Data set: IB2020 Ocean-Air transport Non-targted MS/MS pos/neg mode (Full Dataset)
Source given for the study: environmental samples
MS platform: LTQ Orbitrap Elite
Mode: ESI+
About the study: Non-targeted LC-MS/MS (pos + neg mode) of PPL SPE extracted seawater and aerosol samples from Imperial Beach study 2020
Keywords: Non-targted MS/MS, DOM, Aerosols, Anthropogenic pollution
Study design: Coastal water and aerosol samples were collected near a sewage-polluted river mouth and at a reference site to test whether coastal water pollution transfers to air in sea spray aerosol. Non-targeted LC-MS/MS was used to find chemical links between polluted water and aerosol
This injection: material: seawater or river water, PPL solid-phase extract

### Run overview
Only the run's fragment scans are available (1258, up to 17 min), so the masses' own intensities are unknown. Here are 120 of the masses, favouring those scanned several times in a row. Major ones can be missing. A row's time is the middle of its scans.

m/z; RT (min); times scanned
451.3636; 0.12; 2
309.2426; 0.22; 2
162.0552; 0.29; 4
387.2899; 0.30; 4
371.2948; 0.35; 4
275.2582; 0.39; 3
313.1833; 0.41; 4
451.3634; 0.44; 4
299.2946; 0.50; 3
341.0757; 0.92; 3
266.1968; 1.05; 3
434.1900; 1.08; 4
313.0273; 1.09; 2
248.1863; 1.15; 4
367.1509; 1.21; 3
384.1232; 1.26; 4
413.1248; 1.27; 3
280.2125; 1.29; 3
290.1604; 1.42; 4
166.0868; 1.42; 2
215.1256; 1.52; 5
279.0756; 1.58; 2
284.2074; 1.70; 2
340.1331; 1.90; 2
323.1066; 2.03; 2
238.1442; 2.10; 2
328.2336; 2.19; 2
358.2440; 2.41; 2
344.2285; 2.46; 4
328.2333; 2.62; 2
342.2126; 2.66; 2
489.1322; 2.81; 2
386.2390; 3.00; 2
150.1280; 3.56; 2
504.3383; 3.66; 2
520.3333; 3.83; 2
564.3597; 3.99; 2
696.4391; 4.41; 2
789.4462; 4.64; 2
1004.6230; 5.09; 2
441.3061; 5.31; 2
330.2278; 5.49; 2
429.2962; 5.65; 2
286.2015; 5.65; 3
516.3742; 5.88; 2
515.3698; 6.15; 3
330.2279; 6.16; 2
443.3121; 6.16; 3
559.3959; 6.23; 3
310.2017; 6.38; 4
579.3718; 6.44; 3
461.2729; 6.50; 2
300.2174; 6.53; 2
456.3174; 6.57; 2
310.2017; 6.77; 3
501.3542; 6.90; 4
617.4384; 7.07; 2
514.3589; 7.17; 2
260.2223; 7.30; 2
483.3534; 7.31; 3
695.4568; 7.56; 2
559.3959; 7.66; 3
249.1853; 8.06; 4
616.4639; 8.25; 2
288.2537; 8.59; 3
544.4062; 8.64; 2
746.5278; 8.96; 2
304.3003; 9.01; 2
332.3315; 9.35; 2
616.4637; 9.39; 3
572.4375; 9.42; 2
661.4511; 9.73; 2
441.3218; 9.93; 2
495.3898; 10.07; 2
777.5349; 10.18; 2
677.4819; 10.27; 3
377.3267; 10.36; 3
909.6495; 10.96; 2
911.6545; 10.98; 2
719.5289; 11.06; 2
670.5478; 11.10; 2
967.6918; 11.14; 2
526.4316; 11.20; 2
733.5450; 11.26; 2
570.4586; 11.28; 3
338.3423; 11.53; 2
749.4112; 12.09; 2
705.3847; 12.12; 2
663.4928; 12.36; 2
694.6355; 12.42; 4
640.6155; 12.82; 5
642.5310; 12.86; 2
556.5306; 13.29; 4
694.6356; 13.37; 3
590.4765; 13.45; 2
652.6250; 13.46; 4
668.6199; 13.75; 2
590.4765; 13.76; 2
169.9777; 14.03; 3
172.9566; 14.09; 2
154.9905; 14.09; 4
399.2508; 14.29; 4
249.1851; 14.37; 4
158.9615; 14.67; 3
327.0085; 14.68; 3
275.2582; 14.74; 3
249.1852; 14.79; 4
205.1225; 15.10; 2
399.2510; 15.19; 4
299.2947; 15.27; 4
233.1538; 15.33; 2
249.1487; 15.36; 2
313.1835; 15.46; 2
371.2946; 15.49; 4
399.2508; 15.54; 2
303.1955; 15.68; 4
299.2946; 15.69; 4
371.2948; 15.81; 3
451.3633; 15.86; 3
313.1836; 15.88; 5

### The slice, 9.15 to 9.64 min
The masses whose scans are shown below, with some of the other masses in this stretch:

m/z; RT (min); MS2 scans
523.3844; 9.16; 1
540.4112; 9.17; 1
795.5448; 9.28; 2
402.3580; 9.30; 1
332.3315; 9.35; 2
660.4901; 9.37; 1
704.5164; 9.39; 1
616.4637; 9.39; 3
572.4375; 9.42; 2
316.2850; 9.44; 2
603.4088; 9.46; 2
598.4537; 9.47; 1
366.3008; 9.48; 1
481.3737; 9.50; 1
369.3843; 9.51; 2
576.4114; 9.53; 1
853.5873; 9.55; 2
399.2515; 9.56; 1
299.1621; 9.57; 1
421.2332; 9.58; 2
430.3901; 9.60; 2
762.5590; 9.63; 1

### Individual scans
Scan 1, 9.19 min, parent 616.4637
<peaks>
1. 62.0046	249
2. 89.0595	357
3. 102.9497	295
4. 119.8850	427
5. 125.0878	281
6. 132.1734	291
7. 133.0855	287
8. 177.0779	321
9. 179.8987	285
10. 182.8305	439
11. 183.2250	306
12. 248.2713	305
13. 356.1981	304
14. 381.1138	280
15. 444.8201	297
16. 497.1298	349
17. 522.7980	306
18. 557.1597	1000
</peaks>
Best ion formula, uncertain: C30H66NO11+.

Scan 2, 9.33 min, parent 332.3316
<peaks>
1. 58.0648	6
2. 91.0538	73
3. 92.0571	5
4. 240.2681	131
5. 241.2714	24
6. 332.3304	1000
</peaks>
Benzyl-dimethyl-tetradecylammonium, CCCCCCCCCCCCCC[N+](C)(C)Cc1ccccc1 or a close isomer (C23H42N, [M]+). Confidence 0.96. Class: Benzene and substituted derivatives.
Peak assignments: 58.0648 = C3H8N+ | 91.0538 = C7H7+ | 240.2681 = C16H34N+ (C7H8 lost) | 332.3304 = C23H42N+ (precursor)

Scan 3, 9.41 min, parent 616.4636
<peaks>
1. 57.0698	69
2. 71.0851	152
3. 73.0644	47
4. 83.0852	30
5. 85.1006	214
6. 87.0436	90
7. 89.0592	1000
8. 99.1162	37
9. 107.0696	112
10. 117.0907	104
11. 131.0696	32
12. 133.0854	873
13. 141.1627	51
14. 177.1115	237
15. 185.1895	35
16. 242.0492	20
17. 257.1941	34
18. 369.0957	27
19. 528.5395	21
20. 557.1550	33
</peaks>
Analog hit: Polidocanol | CCCCCCCCCCCCOCCOCCOCCOCCOCCOCCOCCOCCOCCO | [M+NH4]+ | delta +15.9949 | +O. So [M+NH4]+ of C30H62O11. Most simply an extra oxygen (hydroxylated or oxidized form), position undetermined. The formula is firmer than the structure.
Peak assignments: 57.0698 = C4H9+ | 71.0851 = C5H11+ | 73.0644 = C4H9O+ | 83.0852 = C6H11+ | 85.1006 = C6H13+ | 87.0436 = C4H7O2+ | 89.0592 = C4H9O2+ | 99.1162 = C7H15+ | 107.0696 = C4H11O3+ | 117.0907 = C6H13O2+ | 131.0696 = C6H11O3+ | 133.0854 = C6H13O3+ | 177.1115 = C8H17O4+ | 185.1895 = C12H25O+

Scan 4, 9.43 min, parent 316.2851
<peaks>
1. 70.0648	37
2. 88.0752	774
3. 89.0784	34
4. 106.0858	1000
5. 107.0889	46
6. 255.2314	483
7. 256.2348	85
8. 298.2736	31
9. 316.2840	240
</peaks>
Likely N,N-bis(2-hydroxyethyl)tetradecanamide, CCCCCCCCCCCCCC(=O)N(CCO)CCO or a close isomer (C18H37NO3, [M+H]+). Confidence 0.73. Class: Fatty Acyls.
Peak assignments: 88.0752 = C4H10NO+ | 106.0858 = C4H12NO2+ | 255.2314 = C16H31O2+ (C2H7NO lost) | 316.2840 = C18H38NO3+ (precursor)

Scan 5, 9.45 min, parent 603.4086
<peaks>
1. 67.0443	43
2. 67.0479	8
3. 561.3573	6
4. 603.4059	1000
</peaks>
Best ion formula, uncertain: C32H59O10+. This scan alone may not settle the call.

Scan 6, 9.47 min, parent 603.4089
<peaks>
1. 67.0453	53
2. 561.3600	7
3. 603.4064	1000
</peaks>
Composition C32H59O10+; not identified further. This scan alone may not settle the call.

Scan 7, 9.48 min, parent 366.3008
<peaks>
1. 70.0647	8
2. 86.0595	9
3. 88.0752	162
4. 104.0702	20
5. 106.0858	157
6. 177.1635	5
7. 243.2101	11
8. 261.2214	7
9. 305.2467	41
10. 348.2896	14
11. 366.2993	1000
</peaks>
Tentatively the lipid FA 18:3 amide of diethanolamine (C22H39NO3, [M+H]+). Confidence 0.63.
Peak assignments: 70.0647 = C4H8N+ | 86.0595 = C4H8NO+ | 88.0752 = C4H10NO+ | 104.0702 = C4H10NO2+ | 106.0858 = C4H12NO2+ | 261.2214 = C18H29O+ (C4H11NO2 lost) | 305.2467 = C20H33O2+ (C2H7NO lost) | 348.2896 = C22H38NO2+ (H2O lost) | 366.2993 = C22H40NO3+ (precursor)

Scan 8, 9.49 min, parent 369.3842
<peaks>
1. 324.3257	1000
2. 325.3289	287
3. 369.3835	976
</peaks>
Likely Stearamidopropyl dimethylamine, CCCCCCCCCCCCCCCCCC(=O)NCCCN(C)C or a close isomer (C23H48N2O, [M+H]+). Confidence 0.80. Class: Fatty Acyls.
Peak assignments: 324.3257 = C21H42NO+ (C2H7N lost) | 369.3835 = C23H49N2O+ (precursor)

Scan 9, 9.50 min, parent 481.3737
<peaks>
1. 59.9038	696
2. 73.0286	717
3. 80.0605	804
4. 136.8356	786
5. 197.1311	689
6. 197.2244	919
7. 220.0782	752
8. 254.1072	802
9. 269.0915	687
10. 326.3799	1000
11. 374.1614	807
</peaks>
Composition C25H53O8+; not identified further. This scan alone may not settle the call.

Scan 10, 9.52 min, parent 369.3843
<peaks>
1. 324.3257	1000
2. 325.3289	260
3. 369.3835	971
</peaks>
Likely Stearamidopropyl dimethylamine, CCCCCCCCCCCCCCCCCC(=O)NCCCN(C)C or a close isomer (C23H48N2O, [M+H]+). Confidence 0.80.
Peak assignments: 324.3257 = C21H42NO+ (C2H7N lost) | 369.3835 = C23H49N2O+ (precursor)

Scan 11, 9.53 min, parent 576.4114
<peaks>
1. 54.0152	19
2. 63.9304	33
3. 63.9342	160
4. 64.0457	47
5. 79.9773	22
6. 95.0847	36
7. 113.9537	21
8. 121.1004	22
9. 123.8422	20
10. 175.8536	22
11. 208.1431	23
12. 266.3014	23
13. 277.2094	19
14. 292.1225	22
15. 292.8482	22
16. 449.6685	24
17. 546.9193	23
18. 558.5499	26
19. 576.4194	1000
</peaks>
Composition C30H58NO9+; not identified further. This scan alone may not settle the call.

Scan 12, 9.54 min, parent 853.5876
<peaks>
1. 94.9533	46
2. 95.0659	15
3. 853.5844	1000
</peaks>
Best ion formula, uncertain: C42H86NaO15+. Another ion of the same compound would help confirm this.

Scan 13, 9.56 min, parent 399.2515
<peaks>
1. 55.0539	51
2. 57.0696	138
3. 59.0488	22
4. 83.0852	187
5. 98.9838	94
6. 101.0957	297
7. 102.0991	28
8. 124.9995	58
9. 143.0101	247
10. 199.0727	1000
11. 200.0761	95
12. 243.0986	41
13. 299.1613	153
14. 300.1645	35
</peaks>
[M+H]+, C18H39O7P, CCCCOCCOP(=O)(OCCOCCCC)OCCOCCCC, Tri(butoxyethyl)phosphate [level 2].
Peak assignments: 57.0696 = C4H9+ | 59.0488 = C3H7O+ | 83.0852 = C6H11+ | 98.9838 = H4O4P+ | 101.0957 = C6H13O+ | 124.9995 = C2H6O4P+ | 143.0101 = C2H8O5P+ | 199.0727 = C6H16O5P+ | 243.0986 = C8H20O6P+ (C10H20O lost) | 299.1613 = C12H28O6P+ (C6H12O lost)

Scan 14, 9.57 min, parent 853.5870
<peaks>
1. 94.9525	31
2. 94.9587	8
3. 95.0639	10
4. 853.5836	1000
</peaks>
Best ion formula, uncertain: C42H86NaO15+. Another ion of the same compound would help confirm this.

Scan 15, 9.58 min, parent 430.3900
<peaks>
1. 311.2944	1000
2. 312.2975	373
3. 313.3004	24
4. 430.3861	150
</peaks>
Tentatively bis(2-hydroxyethyl)-methyl-(2-octadecanoyloxyethyl)azanium, CCCCCCCCCCCCCCCCCC(=O)OCC[N+](C)(CCO)CCO or a related isomer (C25H52NO4, [M]+). Confidence 0.62.
Peak assignments: 311.2944 = C20H39O2+ (C5H13NO2 lost) | 430.3861 = C25H52NO4+ (precursor)

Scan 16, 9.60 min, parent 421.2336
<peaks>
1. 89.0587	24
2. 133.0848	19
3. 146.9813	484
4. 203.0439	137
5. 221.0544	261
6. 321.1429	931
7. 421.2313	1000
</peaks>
Appears at about the same time as scan 13, and together they fit one molecule, C18H39O7P, as [M+H]+ there and [M+Na]+ here. The ion is then C18H39NaO7P+.
Peak assignments: 146.9813 = C2H5NaO4P+ | 203.0439 = C6H13NaO4P+ | 221.0544 = C6H15NaO5P+ | 321.1429 = C12H27NaO6P+ (C6H12O lost) | 421.2313 = C18H39NaO7P+ (precursor)

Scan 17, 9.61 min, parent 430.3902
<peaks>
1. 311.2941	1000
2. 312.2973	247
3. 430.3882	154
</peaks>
Tentatively bis(2-hydroxyethyl)-methyl-(2-octadecanoyloxyethyl)azanium, CCCCCCCCCCCCCCCCCC(=O)OCC[N+](C)(CCO)CCO or a related isomer (C25H52NO4, [M]+). Confidence 0.62.
Peak assignments: 311.2941 = C20H39O2+ (C5H13NO2 lost) | 430.3882 = C25H52NO4+ (precursor)

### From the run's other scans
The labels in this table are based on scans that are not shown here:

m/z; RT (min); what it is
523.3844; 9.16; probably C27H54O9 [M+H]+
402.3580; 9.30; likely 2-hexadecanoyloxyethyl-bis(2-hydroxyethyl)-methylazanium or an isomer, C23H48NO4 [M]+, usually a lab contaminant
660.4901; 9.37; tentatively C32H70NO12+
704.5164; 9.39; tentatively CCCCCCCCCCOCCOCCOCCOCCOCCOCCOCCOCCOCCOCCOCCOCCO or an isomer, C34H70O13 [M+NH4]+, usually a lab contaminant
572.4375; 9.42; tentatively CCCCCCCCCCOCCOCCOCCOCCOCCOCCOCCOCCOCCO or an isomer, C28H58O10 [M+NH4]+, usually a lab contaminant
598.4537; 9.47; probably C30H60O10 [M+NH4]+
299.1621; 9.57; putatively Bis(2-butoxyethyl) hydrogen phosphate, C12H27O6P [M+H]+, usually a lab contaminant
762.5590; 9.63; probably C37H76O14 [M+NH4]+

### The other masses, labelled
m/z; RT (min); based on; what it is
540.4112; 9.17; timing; probably [M+NH4]+ of the molecule that gives 523.3844 (C27H54O9)
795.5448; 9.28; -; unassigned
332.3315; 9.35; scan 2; Benzyl-dimethyl-tetradecylammonium or an isomer, C23H42N [M]+, usually a lab contaminant
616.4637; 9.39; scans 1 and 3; probably C30H62O11 [M+NH4]+
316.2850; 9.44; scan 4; likely N,N-bis(2-hydroxyethyl)tetradecanamide or an isomer, C18H37NO3 [M+H]+, usually a lab contaminant
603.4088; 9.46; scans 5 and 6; tentatively C32H59O10+
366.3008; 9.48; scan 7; tentatively FA 18:3 amide of diethanolamine, C22H39NO3 [M+H]+
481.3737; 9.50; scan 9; probably C25H53O8+
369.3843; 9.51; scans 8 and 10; likely Stearamidopropyl dimethylamine or an isomer, C23H48N2O [M+H]+, usually a lab contaminant
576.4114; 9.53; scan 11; probably C30H58NO9+
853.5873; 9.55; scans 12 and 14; tentatively C42H86NaO15+
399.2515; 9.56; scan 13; putatively Tri(butoxyethyl)phosphate, C18H39O7P [M+H]+, usually a lab contaminant
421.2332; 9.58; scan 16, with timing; probably [M+Na]+ of the molecule that gives 399.2515 (putatively Tri(butoxyethyl)phosphate), usually a lab contaminant
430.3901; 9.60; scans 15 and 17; tentatively bis(2-hydroxyethyl)-methyl-(2-octadecanoyloxyethyl)azanium or an isomer, C25H52NO4 [M]+, usually a lab contaminant

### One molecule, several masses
- At 9.16 min, 2 masses probably come from one molecule, C27H54O9: 523.3844 [M+H]+ and 540.4112 [M+NH4]+.
- At 9.56 min, 2 masses probably come from one molecule, putatively Tri(butoxyethyl)phosphate (C18H39O7P), usually a lab contaminant: 399.2515 [M+H]+ and 421.2332 [M+Na]+.